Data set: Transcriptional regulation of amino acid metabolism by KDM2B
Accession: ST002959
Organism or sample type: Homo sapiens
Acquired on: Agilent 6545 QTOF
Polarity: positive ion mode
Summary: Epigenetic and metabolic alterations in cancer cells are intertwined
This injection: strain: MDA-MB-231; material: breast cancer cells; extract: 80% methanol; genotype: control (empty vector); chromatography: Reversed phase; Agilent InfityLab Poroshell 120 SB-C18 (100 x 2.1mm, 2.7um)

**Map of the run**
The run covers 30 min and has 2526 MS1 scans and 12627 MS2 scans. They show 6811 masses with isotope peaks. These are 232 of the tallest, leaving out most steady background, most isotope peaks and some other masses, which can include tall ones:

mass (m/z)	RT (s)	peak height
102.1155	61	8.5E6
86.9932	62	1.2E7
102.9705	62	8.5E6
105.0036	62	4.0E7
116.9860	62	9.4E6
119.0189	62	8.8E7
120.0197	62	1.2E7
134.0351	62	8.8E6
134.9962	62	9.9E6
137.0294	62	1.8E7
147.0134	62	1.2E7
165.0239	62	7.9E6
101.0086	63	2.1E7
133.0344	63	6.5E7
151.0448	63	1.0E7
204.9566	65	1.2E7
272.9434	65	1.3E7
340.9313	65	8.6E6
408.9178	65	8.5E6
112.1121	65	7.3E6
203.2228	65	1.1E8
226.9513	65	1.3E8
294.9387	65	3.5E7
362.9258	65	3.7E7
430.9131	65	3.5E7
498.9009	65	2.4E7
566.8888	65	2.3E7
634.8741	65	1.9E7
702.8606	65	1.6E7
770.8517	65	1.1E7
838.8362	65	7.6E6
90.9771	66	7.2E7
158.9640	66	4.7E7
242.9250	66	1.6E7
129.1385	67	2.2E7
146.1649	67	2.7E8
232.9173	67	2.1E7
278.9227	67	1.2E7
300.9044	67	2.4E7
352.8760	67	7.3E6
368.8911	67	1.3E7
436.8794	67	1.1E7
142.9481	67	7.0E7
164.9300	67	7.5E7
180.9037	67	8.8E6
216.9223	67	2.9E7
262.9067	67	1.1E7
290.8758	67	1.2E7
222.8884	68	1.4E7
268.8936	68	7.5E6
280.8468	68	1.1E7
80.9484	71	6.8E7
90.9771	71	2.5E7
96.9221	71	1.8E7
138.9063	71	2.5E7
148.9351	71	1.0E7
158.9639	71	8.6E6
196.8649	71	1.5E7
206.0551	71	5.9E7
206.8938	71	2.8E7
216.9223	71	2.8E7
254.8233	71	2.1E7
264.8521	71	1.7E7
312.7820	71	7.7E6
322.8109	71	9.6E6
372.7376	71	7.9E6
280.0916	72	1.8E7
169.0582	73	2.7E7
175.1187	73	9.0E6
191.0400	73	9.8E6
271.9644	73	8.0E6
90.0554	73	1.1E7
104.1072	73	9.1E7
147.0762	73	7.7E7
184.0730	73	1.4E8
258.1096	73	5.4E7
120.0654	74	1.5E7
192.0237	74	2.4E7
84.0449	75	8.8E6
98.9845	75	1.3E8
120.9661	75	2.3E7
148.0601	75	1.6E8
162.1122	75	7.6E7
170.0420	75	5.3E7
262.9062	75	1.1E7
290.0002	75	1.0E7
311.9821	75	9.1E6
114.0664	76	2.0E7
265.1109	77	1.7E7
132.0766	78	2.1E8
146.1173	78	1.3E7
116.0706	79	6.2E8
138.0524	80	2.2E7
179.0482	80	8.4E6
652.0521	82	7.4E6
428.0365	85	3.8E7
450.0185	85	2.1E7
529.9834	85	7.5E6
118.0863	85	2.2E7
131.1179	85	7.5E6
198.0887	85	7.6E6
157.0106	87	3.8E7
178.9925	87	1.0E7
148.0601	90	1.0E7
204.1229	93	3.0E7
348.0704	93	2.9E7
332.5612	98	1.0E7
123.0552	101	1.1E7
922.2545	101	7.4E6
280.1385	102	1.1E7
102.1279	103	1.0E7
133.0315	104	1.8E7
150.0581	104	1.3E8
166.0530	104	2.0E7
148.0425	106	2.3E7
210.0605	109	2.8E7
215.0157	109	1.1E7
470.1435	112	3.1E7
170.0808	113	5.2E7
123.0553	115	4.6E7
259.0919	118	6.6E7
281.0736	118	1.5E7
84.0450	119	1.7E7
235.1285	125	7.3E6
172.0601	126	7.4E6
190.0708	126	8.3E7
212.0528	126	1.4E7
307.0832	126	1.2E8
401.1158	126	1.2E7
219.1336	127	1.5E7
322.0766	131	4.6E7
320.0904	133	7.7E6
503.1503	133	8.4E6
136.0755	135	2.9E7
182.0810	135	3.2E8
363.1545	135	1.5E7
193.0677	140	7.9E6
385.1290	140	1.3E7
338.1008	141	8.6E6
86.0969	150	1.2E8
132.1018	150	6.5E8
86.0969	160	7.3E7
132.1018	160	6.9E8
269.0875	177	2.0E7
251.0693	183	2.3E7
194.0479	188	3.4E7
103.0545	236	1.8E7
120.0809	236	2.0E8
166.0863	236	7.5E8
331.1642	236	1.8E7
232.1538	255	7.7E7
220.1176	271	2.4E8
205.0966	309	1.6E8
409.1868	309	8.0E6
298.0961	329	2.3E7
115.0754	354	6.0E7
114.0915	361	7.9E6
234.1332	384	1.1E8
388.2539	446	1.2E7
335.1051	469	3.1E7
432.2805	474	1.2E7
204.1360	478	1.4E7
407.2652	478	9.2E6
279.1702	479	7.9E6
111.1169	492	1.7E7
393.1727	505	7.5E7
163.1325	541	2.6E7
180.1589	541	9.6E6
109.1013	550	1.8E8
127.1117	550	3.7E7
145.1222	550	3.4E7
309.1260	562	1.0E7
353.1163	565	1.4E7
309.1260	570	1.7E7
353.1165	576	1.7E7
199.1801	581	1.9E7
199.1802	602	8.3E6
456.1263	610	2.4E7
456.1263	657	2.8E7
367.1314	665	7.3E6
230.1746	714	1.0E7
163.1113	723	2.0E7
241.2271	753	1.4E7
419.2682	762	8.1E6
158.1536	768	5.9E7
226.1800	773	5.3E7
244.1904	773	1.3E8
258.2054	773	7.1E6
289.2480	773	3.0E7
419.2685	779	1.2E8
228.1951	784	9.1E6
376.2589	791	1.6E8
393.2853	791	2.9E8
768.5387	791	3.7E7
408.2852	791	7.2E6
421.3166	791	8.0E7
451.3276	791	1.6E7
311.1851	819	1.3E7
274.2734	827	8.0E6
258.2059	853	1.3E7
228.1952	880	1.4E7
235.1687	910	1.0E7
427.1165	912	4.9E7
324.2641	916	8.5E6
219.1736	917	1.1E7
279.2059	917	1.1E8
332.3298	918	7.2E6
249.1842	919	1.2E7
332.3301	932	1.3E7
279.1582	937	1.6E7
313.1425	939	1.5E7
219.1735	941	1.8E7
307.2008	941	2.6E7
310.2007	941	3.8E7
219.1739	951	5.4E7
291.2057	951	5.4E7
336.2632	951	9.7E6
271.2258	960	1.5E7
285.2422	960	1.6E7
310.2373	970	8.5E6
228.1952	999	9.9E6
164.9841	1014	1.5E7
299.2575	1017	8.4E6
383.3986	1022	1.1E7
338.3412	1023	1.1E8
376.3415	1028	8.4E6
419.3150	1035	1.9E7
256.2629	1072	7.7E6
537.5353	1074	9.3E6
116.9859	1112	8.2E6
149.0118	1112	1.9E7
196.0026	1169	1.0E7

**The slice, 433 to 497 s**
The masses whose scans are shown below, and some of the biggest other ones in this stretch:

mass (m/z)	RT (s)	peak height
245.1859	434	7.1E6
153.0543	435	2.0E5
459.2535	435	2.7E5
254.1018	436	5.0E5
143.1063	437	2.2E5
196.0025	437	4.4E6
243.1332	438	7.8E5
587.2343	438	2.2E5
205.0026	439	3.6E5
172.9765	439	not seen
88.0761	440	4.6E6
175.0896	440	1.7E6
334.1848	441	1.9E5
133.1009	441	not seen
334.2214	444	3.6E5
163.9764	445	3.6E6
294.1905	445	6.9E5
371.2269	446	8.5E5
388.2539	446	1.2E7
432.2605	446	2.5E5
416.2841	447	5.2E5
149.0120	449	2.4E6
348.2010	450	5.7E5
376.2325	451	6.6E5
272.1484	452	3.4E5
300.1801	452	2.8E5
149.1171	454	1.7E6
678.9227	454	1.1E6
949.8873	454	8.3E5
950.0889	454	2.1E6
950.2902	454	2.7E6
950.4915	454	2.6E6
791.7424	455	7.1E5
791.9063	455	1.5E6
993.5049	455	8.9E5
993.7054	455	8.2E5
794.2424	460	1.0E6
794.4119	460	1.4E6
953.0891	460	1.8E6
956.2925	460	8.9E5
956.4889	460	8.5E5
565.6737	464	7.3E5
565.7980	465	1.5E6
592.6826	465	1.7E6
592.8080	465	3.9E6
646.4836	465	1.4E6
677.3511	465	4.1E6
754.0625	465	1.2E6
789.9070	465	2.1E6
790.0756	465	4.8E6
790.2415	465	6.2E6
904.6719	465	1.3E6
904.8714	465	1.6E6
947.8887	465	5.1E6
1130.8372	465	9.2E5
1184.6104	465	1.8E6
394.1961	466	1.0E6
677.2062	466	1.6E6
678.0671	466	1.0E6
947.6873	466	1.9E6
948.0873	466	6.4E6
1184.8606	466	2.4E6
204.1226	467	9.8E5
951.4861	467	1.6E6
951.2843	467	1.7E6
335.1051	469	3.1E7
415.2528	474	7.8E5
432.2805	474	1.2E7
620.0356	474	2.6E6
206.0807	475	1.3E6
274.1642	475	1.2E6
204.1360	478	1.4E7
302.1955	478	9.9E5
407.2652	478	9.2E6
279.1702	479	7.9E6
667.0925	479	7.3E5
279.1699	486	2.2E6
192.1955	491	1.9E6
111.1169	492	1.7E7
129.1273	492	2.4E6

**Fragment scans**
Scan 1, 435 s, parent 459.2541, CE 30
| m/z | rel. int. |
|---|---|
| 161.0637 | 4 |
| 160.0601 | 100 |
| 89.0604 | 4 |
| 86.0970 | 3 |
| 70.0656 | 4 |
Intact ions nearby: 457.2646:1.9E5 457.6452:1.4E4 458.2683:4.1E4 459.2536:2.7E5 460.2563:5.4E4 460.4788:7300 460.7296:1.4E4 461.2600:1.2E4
Best ion formula, uncertain: C18H39N2O11+.
Peak assignments:
  160.0601: C6H10NO4+
  89.0604: C4H9O2+
Candidates for C18H35NO11 [M+NH4]+, with the chance of each:
  O=C(O)COCC(=O)NCCOCCOCCOCCOCCOCCOCCO, p=45%
  other, p=55%

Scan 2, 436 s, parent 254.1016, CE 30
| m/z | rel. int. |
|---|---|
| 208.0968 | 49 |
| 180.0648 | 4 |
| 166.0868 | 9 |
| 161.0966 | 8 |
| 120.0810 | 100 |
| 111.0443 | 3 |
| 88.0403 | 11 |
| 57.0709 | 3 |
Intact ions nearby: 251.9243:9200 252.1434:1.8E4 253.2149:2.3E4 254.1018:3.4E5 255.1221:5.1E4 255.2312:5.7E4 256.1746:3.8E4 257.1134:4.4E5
C12H16NO5+; most likely C12H15NO5 as [M+H]+. No structure assigned.
Peak assignments:
  208.0968: C11H14NO3+ loss of CH2O2
  166.0868: C9H12NO2+ loss of C3H4O3
  161.0966: C11H13O+ loss of CH3NO4
  120.0810: C8H10N+
  88.0403: C3H6NO2+
Candidates for C12H15NO5 [M+H]+, with the chance of each:
  O=C(NC(Cc1ccccc1)C(=O)O)C(O)CO (in silico), p=14%
  other, p=86%

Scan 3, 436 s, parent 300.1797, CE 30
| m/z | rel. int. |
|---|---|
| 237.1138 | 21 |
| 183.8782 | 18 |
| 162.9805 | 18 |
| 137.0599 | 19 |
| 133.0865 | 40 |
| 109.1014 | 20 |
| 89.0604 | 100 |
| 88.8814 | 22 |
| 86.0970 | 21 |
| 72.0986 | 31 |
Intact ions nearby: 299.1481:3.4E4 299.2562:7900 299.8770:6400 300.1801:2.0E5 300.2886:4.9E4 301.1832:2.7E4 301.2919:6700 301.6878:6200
Ion formula C15H26NO5+; adduct and structure open.
Peak assignments:
  237.1138: C13H17O4+
  137.0599: C8H9O2+
  133.0865: C6H13O3+
  109.1014: C8H13+
  89.0604: C4H9O2+
  86.0970: C5H12N+

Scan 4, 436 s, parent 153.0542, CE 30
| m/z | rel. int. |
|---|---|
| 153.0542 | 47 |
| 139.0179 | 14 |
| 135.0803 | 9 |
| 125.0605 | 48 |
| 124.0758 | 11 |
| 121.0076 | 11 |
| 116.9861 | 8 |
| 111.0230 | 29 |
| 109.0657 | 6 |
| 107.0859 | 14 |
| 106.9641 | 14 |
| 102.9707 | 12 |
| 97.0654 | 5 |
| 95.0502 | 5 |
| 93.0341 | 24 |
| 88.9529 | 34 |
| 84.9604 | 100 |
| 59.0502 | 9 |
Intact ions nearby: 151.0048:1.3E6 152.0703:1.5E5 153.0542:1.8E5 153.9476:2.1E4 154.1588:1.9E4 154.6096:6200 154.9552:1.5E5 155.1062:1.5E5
Ion formula C8H9O3+; adduct and structure open. Much of the strong signal is not assigned to this ion.

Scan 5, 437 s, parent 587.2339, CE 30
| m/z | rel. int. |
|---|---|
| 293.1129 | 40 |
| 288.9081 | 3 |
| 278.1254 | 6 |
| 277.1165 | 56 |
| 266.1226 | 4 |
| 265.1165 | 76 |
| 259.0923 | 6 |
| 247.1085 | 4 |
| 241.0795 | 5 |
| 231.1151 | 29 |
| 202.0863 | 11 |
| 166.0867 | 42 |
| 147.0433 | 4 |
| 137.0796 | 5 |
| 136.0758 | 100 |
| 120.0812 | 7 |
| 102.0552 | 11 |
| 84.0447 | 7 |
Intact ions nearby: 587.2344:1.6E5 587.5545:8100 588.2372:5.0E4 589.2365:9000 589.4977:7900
Ion formula C28H35N4O10+; adduct and structure open.
Peak assignments:
  278.1254: C11H20NO7+
  247.1085: C13H15N2O3+
  241.0795: C5H13N4O7+
  202.0863: C12H12NO2+
  166.0867: C9H12NO2+
  136.0758: C8H10NO+
  120.0812: C8H10N+
  102.0552: C4H8NO2+
  84.0447: C4H6NO+

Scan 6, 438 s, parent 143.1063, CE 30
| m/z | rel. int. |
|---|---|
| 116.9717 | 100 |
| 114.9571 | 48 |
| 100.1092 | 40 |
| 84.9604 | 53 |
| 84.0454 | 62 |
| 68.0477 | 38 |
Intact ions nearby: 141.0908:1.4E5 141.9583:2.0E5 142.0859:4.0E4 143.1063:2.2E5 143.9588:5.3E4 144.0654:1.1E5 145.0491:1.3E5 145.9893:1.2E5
C8H15O2+; most likely C8H14O2 as [M+H]+. No structure assigned. Much of the strong signal is not assigned to this ion.

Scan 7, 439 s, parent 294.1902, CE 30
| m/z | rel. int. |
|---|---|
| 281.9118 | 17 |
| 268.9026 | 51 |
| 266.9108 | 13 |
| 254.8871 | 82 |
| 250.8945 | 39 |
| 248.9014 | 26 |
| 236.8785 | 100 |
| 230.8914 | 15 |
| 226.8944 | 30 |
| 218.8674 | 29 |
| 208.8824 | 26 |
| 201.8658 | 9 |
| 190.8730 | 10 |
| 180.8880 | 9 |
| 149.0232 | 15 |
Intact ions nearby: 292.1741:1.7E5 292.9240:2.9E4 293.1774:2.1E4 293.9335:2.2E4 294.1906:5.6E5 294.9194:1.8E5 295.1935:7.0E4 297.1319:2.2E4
Reads as inorganic or metal-containing ion.

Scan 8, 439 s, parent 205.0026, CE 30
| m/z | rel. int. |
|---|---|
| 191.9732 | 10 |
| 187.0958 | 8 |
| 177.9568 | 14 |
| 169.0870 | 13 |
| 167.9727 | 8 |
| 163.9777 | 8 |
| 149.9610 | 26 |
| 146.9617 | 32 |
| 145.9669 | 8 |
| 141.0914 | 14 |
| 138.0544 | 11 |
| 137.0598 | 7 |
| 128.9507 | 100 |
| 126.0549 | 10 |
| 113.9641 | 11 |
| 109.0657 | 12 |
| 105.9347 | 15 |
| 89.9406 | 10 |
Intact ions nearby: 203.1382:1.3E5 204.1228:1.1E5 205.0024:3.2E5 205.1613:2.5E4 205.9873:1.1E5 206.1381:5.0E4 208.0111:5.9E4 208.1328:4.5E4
Reads as inorganic or metal-containing ion.

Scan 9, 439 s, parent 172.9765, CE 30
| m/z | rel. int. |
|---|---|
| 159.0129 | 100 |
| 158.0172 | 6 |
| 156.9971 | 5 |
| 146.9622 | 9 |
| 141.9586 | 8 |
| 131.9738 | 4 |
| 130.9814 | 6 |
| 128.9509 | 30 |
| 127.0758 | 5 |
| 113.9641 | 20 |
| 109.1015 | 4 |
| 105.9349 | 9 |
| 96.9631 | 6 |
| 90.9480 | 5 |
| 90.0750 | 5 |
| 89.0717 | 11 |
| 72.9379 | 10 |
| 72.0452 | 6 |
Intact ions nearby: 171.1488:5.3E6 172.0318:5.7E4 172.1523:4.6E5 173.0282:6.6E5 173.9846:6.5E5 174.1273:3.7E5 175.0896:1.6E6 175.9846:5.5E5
Reads as inorganic or metal-containing ion.

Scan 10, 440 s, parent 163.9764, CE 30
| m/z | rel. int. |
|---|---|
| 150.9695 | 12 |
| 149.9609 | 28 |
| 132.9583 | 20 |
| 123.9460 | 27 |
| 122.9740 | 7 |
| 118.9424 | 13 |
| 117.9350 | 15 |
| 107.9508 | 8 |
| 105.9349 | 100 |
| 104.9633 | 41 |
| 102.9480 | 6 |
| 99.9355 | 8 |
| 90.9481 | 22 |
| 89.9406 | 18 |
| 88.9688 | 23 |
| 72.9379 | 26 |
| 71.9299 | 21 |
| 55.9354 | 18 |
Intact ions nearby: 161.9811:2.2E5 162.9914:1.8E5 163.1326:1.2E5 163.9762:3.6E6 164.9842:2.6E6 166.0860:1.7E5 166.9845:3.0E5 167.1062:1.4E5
Reads as inorganic or metal-containing ion.

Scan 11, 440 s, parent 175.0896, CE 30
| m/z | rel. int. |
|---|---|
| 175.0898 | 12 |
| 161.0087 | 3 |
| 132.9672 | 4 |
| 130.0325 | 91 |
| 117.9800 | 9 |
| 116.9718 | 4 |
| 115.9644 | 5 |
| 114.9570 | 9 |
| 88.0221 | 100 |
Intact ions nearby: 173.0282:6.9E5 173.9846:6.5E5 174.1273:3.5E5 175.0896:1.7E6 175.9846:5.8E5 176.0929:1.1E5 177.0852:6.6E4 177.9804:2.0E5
C7H15N2OS+; most likely C7H14N2OS as [M+H]+. No structure assigned.
Peak assignments:
  175.0898: C7H15N2OS+ precursor
  130.0325: C5H8NOS+ loss of C2H7N
  88.0221: C3H6NS+ loss of C4H9NO
Candidates for C7H14N2OS [M+H]+, with the chance of each:
  N,N-dimethylmorpholine-4-carbothioamide, CN(C)C(=S)N1CCOCC1, p=37%
  other, p=63%

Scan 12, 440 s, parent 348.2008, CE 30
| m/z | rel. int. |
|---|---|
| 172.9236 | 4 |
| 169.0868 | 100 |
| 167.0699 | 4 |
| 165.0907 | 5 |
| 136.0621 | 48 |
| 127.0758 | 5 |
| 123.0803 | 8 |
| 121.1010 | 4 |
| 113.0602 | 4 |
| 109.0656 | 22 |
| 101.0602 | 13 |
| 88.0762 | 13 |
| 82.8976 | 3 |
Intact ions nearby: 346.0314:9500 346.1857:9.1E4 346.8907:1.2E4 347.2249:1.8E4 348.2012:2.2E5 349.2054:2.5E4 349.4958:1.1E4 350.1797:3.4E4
C16H30NO7+; most likely C16H26O7 as [M+NH4]+. No structure assigned. This scan alone may not settle the call.
Peak assignments:
  169.0868: C9H13O3+
  165.0907: C10H13O2+
  127.0758: C7H11O2+
  123.0803: C8H11O+
  113.0602: C6H9O2+
  109.0656: C7H9O+
  101.0602: C5H9O2+

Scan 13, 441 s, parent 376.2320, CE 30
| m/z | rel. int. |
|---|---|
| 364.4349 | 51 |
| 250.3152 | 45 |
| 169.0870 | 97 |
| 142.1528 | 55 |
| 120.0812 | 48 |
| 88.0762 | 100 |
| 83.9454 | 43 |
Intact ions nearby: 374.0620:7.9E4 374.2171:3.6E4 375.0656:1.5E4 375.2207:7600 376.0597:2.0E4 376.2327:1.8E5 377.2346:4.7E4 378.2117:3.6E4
Best ion formula, uncertain: C18H34NO7+. This scan alone may not settle the call.
Peak assignments:
  169.0870: C9H13O3+
  120.0812: C8H10N+
  88.0762: C4H10NO+
Candidates for C18H33NO7 [M+H]+, with the chance of each:
  CCCCCCCC1OCC(O)C(C(O)C(O)C(=O)N2CCOCC2)O1, p=20%
  CCCCCCC1(C)OCC(O)C(C(O)C(O)C(=O)N2CCOCC2)O1, p=7%
  CC(C)(C)OC(=O)CCOCCN(CCOCC=O)C(=O)OC(C)(C)C, p=4%
  other, p=69%

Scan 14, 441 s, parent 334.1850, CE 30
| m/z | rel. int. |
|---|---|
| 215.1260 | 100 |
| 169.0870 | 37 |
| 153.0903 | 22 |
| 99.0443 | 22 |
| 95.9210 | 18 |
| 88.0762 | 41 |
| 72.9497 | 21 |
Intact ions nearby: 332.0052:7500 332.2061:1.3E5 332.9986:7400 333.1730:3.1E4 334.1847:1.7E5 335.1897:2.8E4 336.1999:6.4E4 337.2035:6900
Best ion formula, uncertain: C15H28NO7+. This scan alone may not settle the call.

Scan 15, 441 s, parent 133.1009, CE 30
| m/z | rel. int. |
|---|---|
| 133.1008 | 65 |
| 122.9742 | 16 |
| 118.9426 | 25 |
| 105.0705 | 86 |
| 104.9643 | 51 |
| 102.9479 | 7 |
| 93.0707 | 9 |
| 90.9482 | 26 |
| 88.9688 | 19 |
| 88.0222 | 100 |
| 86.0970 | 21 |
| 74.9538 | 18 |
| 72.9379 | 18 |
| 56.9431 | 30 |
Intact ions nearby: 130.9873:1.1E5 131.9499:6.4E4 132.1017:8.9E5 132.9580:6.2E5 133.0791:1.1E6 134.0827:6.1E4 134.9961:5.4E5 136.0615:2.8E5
Precursor loses C2H4 to 105.0705. Fragments with one fitting formula: 105.0705 C8H9+, 93.0707 C7H9+. No formula scored well. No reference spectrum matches.

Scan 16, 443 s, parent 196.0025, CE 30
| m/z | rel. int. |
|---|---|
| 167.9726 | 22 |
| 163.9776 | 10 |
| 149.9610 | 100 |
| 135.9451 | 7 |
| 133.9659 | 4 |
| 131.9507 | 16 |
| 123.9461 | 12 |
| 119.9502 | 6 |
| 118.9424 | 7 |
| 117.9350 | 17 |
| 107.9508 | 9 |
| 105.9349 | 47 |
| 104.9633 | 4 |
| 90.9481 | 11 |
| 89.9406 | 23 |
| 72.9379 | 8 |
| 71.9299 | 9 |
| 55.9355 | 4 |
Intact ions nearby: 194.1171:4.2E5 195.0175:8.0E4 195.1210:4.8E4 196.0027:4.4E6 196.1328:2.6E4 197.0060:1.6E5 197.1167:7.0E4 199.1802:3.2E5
Reads as inorganic or metal-containing ion.

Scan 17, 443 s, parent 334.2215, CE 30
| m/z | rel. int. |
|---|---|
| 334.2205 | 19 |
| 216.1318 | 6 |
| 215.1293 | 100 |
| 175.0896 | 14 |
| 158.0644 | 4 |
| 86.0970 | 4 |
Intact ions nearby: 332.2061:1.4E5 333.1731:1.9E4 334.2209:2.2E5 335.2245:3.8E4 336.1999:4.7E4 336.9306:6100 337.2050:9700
Tentative formulas, best first: C16H32NO6+, score 0.82. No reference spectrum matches.

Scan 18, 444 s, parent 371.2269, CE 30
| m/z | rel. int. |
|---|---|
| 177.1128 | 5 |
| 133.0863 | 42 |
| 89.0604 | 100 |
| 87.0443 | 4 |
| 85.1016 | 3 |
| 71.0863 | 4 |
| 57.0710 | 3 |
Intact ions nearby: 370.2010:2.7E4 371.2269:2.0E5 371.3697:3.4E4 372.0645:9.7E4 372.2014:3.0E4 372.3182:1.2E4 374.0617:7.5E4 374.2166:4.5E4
[M+H]+ of C16H34O9: Octaethylene glycol, OCCOCCOCCOCCOCCOCCOCCOCCO. Likely class: Organooxygen compounds.
Peak assignments:
  177.1128: C8H17O4+ from *CCOCCOCCOCCO
  133.0863: C6H13O3+ from *CCOCCOCCO
  89.0604: C4H9O2+ from *CCOCCO
Candidates for C16H34O9 [M+H]+, with the chance of each:
  Octaethylene glycol, OCCOCCOCCOCCOCCOCCOCCOCCO, p=90%
  other, p=10%

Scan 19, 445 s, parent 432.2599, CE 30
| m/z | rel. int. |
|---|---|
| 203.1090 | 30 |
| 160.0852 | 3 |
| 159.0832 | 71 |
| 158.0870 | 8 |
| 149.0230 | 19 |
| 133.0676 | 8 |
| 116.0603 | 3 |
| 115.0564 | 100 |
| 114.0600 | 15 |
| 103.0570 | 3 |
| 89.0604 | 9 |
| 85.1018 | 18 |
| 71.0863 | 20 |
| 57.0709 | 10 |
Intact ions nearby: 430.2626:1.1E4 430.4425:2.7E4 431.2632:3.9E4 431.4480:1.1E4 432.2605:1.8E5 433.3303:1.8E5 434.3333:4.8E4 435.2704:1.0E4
Fragments with one fitting formula: 89.0604 C4H9O2+, 85.1018 C6H13+, 71.0863 C5H11+. No formula scored well. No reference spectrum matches.

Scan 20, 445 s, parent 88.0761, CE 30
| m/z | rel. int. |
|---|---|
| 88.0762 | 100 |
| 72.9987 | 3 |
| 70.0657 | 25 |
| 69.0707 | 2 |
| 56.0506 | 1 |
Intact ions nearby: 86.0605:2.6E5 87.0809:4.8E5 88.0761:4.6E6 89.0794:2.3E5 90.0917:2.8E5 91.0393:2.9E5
Ion formula C4H10NO+; adduct and structure open.
Peak assignments:
  88.0762: C4H10NO+ precursor
  70.0657: C4H8N+ loss of H2O
  56.0506: C3H6N+ loss of CH4O
Candidates, with the chance of each:
  Diethanolamine, OCCNCCO as [M+H-H2O]+, p=28%
  1,2-dimethylaziridin-2-ol, CN1CC1(C)O as [M+H]+, p=5%
  2-(1-Aziridinyl)ethanol, OCCN1CC1 as [M+H]+, p=4%
  other, p=63%

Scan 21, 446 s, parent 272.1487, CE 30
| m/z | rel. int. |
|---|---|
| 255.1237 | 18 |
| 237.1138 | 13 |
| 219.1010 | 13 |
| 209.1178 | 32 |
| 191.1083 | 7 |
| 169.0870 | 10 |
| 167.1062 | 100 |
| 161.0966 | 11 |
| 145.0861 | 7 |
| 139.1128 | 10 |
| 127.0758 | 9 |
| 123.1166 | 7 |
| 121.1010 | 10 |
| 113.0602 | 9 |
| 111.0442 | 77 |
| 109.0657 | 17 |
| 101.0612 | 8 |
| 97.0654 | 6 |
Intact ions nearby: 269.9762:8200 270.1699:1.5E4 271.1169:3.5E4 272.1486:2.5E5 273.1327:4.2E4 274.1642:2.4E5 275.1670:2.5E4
C13H22NO5+; most likely C13H18O5 as [M+NH4]+. No structure assigned.
Peak assignments:
  255.1237: C13H19O5+ loss of NH3
  237.1138: C13H17O4+ loss of H2O + NH3
  209.1178: C12H17O3+ loss of CH5NO2
  169.0870: C9H13O3+
  167.1062: C10H15O2+
  161.0966: C11H13O+
  145.0861: C7H13O3+
  139.1128: C9H15O+
  127.0758: C7H11O2+
  123.1166: C9H15+
  121.1010: C9H13+
  113.0602: C6H9O2+
  111.0442: C6H7O2+
  109.0657: C7H9O+
  97.0654: C6H9O+

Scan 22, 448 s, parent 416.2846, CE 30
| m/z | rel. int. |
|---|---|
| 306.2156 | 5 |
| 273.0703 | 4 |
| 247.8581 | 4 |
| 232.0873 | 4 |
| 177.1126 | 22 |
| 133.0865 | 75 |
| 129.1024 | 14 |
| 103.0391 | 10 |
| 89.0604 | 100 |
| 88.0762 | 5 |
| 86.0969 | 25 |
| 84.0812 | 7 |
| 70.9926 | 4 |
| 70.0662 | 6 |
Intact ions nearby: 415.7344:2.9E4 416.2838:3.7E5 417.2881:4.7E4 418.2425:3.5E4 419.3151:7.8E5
Best ion formula, uncertain: C18H42NO9+. This scan alone may not settle the call.
Peak assignments:
  177.1126: C8H17O4+
  133.0865: C6H13O3+
  103.0391: C4H7O3+
  89.0604: C4H9O2+

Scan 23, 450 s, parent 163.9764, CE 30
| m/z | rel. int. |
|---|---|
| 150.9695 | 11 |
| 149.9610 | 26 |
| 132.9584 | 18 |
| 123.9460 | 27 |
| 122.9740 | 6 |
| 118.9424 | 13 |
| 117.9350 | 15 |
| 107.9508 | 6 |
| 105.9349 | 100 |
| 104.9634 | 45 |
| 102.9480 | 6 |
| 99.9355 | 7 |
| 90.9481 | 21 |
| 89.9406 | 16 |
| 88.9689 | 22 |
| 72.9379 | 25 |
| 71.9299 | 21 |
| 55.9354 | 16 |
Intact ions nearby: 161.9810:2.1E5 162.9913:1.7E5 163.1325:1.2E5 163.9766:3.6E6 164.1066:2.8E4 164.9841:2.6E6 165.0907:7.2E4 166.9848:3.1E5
Reads as inorganic or metal-containing ion.

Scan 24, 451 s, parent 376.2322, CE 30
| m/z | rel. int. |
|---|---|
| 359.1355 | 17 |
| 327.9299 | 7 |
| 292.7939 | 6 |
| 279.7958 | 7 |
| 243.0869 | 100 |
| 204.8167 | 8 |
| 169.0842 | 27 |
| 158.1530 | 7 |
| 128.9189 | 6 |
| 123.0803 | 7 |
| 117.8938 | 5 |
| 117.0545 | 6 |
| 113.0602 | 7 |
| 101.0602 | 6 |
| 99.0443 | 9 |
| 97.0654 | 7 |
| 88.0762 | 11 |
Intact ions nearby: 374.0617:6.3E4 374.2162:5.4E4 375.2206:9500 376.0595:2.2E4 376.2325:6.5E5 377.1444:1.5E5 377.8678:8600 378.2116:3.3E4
Best ion formula, uncertain: C18H34NO7+. This scan alone may not settle the call. Much of the strong signal is not assigned to this ion.

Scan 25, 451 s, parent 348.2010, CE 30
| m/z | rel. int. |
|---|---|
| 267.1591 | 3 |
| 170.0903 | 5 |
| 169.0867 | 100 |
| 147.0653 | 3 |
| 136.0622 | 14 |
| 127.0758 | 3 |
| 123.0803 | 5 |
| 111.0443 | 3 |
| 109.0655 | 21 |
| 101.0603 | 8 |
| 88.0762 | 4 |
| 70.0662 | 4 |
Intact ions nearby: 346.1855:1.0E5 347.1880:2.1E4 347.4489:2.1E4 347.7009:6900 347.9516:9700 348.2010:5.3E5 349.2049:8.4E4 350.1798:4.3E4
C16H30NO7+; most likely C16H26O7 as [M+NH4]+. No structure assigned. This scan alone may not settle the call.
Peak assignments:
  169.0867: C9H13O3+
  123.0803: C8H11O+
  109.0655: C7H9O+
  101.0603: C5H9O2+

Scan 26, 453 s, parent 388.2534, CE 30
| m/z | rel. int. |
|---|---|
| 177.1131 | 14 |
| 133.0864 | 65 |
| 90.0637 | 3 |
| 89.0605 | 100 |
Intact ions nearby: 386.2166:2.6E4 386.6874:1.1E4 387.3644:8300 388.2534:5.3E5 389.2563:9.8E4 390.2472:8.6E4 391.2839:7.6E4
Appears at about the same time as scan 18, and the two masses fit one molecule, C16H34O9, as [M+H]+ there and [M+NH4]+ here. [M+NH4]+ of C16H34O9: Octaethylene glycol, OCCOCCOCCOCCOCCOCCOCCOCCO.
Peak assignments:
  177.1131: C8H17O4+ from *CCOCCOCCOCCO
  133.0864: C6H13O3+ from *CCOCCOCCO
  89.0605: C4H9O2+ from *CCOCCO
Candidates for C16H34O9 [M+NH4]+, with the chance of each:
  Octaethylene glycol, OCCOCCOCCOCCOCCOCCOCCOCCO, p=91%
  other, p=9%

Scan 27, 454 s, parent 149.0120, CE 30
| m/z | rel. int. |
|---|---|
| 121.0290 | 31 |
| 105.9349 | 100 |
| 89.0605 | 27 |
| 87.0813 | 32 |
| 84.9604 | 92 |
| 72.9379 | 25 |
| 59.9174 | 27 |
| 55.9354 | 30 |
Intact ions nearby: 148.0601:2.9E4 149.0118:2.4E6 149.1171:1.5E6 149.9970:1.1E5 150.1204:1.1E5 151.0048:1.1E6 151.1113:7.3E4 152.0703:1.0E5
Reads as inorganic or metal-containing ion.

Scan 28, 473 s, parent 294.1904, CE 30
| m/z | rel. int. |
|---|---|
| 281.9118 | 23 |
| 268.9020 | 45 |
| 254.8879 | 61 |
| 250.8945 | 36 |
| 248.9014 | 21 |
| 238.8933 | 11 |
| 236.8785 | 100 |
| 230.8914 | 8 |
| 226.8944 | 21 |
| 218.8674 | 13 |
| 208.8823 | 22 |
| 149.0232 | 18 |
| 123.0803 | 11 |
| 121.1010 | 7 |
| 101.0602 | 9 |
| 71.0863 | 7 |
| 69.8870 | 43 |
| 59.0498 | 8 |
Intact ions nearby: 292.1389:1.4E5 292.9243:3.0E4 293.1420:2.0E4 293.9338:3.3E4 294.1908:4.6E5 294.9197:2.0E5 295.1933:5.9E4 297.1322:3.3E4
Reads as inorganic or metal-containing ion.

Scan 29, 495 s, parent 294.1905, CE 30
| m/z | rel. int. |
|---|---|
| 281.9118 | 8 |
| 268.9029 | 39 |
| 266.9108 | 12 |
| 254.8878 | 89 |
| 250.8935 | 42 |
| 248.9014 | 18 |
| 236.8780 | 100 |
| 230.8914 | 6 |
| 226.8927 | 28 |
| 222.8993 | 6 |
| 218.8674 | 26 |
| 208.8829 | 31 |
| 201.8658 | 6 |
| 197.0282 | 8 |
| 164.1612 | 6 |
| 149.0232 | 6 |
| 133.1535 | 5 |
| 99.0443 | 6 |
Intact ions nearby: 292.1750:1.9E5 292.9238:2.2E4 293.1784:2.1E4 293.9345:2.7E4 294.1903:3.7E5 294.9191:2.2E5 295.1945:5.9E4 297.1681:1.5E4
Reads as inorganic or metal-containing ion.

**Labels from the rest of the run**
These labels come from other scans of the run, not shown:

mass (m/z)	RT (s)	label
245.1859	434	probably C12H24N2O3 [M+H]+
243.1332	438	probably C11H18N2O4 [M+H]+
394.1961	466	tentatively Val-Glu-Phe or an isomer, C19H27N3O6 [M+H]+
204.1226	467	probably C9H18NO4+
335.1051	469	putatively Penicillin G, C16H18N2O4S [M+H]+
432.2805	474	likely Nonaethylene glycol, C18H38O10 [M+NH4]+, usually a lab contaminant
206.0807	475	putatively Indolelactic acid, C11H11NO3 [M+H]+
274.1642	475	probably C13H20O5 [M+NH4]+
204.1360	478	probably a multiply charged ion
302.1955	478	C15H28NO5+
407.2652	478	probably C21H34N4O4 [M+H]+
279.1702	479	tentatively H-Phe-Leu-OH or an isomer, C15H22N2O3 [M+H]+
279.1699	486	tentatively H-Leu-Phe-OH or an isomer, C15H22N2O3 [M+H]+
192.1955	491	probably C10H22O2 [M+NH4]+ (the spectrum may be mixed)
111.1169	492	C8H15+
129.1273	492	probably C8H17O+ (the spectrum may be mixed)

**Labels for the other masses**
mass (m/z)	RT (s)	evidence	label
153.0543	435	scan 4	probably C8H9O3+ (the spectrum may be mixed)
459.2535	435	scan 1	tentatively C18H39N2O11+
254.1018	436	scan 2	probably C12H15NO5 [M+H]+
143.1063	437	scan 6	probably C8H14O2 [M+H]+ (the spectrum may be mixed)
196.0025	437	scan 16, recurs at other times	probably an inorganic or metal-containing ion (perhaps background, or a peak's tail)
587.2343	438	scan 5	C28H35N4O10+
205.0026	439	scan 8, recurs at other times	probably an inorganic or metal-containing ion (perhaps background, or a peak's tail)
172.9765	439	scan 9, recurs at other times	probably an inorganic or metal-containing ion (not in the survey scan, so doubtful) (perhaps background, or a peak's tail)
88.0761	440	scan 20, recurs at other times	C4H10NO+ (perhaps background, or a peak's tail)
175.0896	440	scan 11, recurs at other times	probably C7H14N2OS [M+H]+ (perhaps background, or a peak's tail)
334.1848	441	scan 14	tentatively C15H28NO7+
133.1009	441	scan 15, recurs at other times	unknown (perhaps background, or a peak's tail)
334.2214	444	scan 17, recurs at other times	unknown (perhaps background, or a peak's tail)
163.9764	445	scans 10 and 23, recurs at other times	probably an inorganic or metal-containing ion (perhaps background, or a peak's tail)
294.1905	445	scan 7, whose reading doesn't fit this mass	unknown
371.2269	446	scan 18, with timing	probably [M+H]+ of the molecule that gives 388.2539 (Octaethylene glycol), usually a lab contaminant
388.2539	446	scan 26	Octaethylene glycol, C16H34O9 [M+NH4]+, usually a lab contaminant
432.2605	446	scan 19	unknown
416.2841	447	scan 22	tentatively C18H42NO9+
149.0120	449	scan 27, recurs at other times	probably an inorganic or metal-containing ion (perhaps background, or a peak's tail)
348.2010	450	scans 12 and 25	probably C16H26O7 [M+NH4]+
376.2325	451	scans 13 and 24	tentatively C18H34NO7+
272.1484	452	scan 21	probably C13H18O5 [M+NH4]+
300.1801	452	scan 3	C15H26NO5+
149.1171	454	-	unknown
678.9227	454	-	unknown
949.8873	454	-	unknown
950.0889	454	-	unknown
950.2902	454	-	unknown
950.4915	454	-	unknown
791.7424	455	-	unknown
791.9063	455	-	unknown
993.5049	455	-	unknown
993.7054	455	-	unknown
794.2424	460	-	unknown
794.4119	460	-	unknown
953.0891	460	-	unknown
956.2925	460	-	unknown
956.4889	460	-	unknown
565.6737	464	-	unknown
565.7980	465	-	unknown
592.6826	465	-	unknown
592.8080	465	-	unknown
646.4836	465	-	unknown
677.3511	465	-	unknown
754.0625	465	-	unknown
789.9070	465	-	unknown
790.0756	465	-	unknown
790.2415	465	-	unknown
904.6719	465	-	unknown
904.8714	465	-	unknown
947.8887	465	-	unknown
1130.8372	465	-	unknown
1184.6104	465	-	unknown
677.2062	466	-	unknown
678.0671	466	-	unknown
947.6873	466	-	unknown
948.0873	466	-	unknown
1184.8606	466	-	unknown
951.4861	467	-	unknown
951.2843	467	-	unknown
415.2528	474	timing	probably [M+H]+ of the molecule that gives 432.2805 (likely Nonaethylene glycol), usually a lab contaminant
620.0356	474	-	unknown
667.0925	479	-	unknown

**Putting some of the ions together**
- At 446 s, 2 masses probably come from one molecule, Octaethylene glycol (C16H34O9), usually a lab contaminant: 388.2539 [M+NH4]+ and 371.2269 [M+H]+.
- At 474 s, 2 masses probably come from one molecule, likely Nonaethylene glycol (C18H38O10), usually a lab contaminant: 432.2805 [M+NH4]+ and 415.2528 [M+H]+.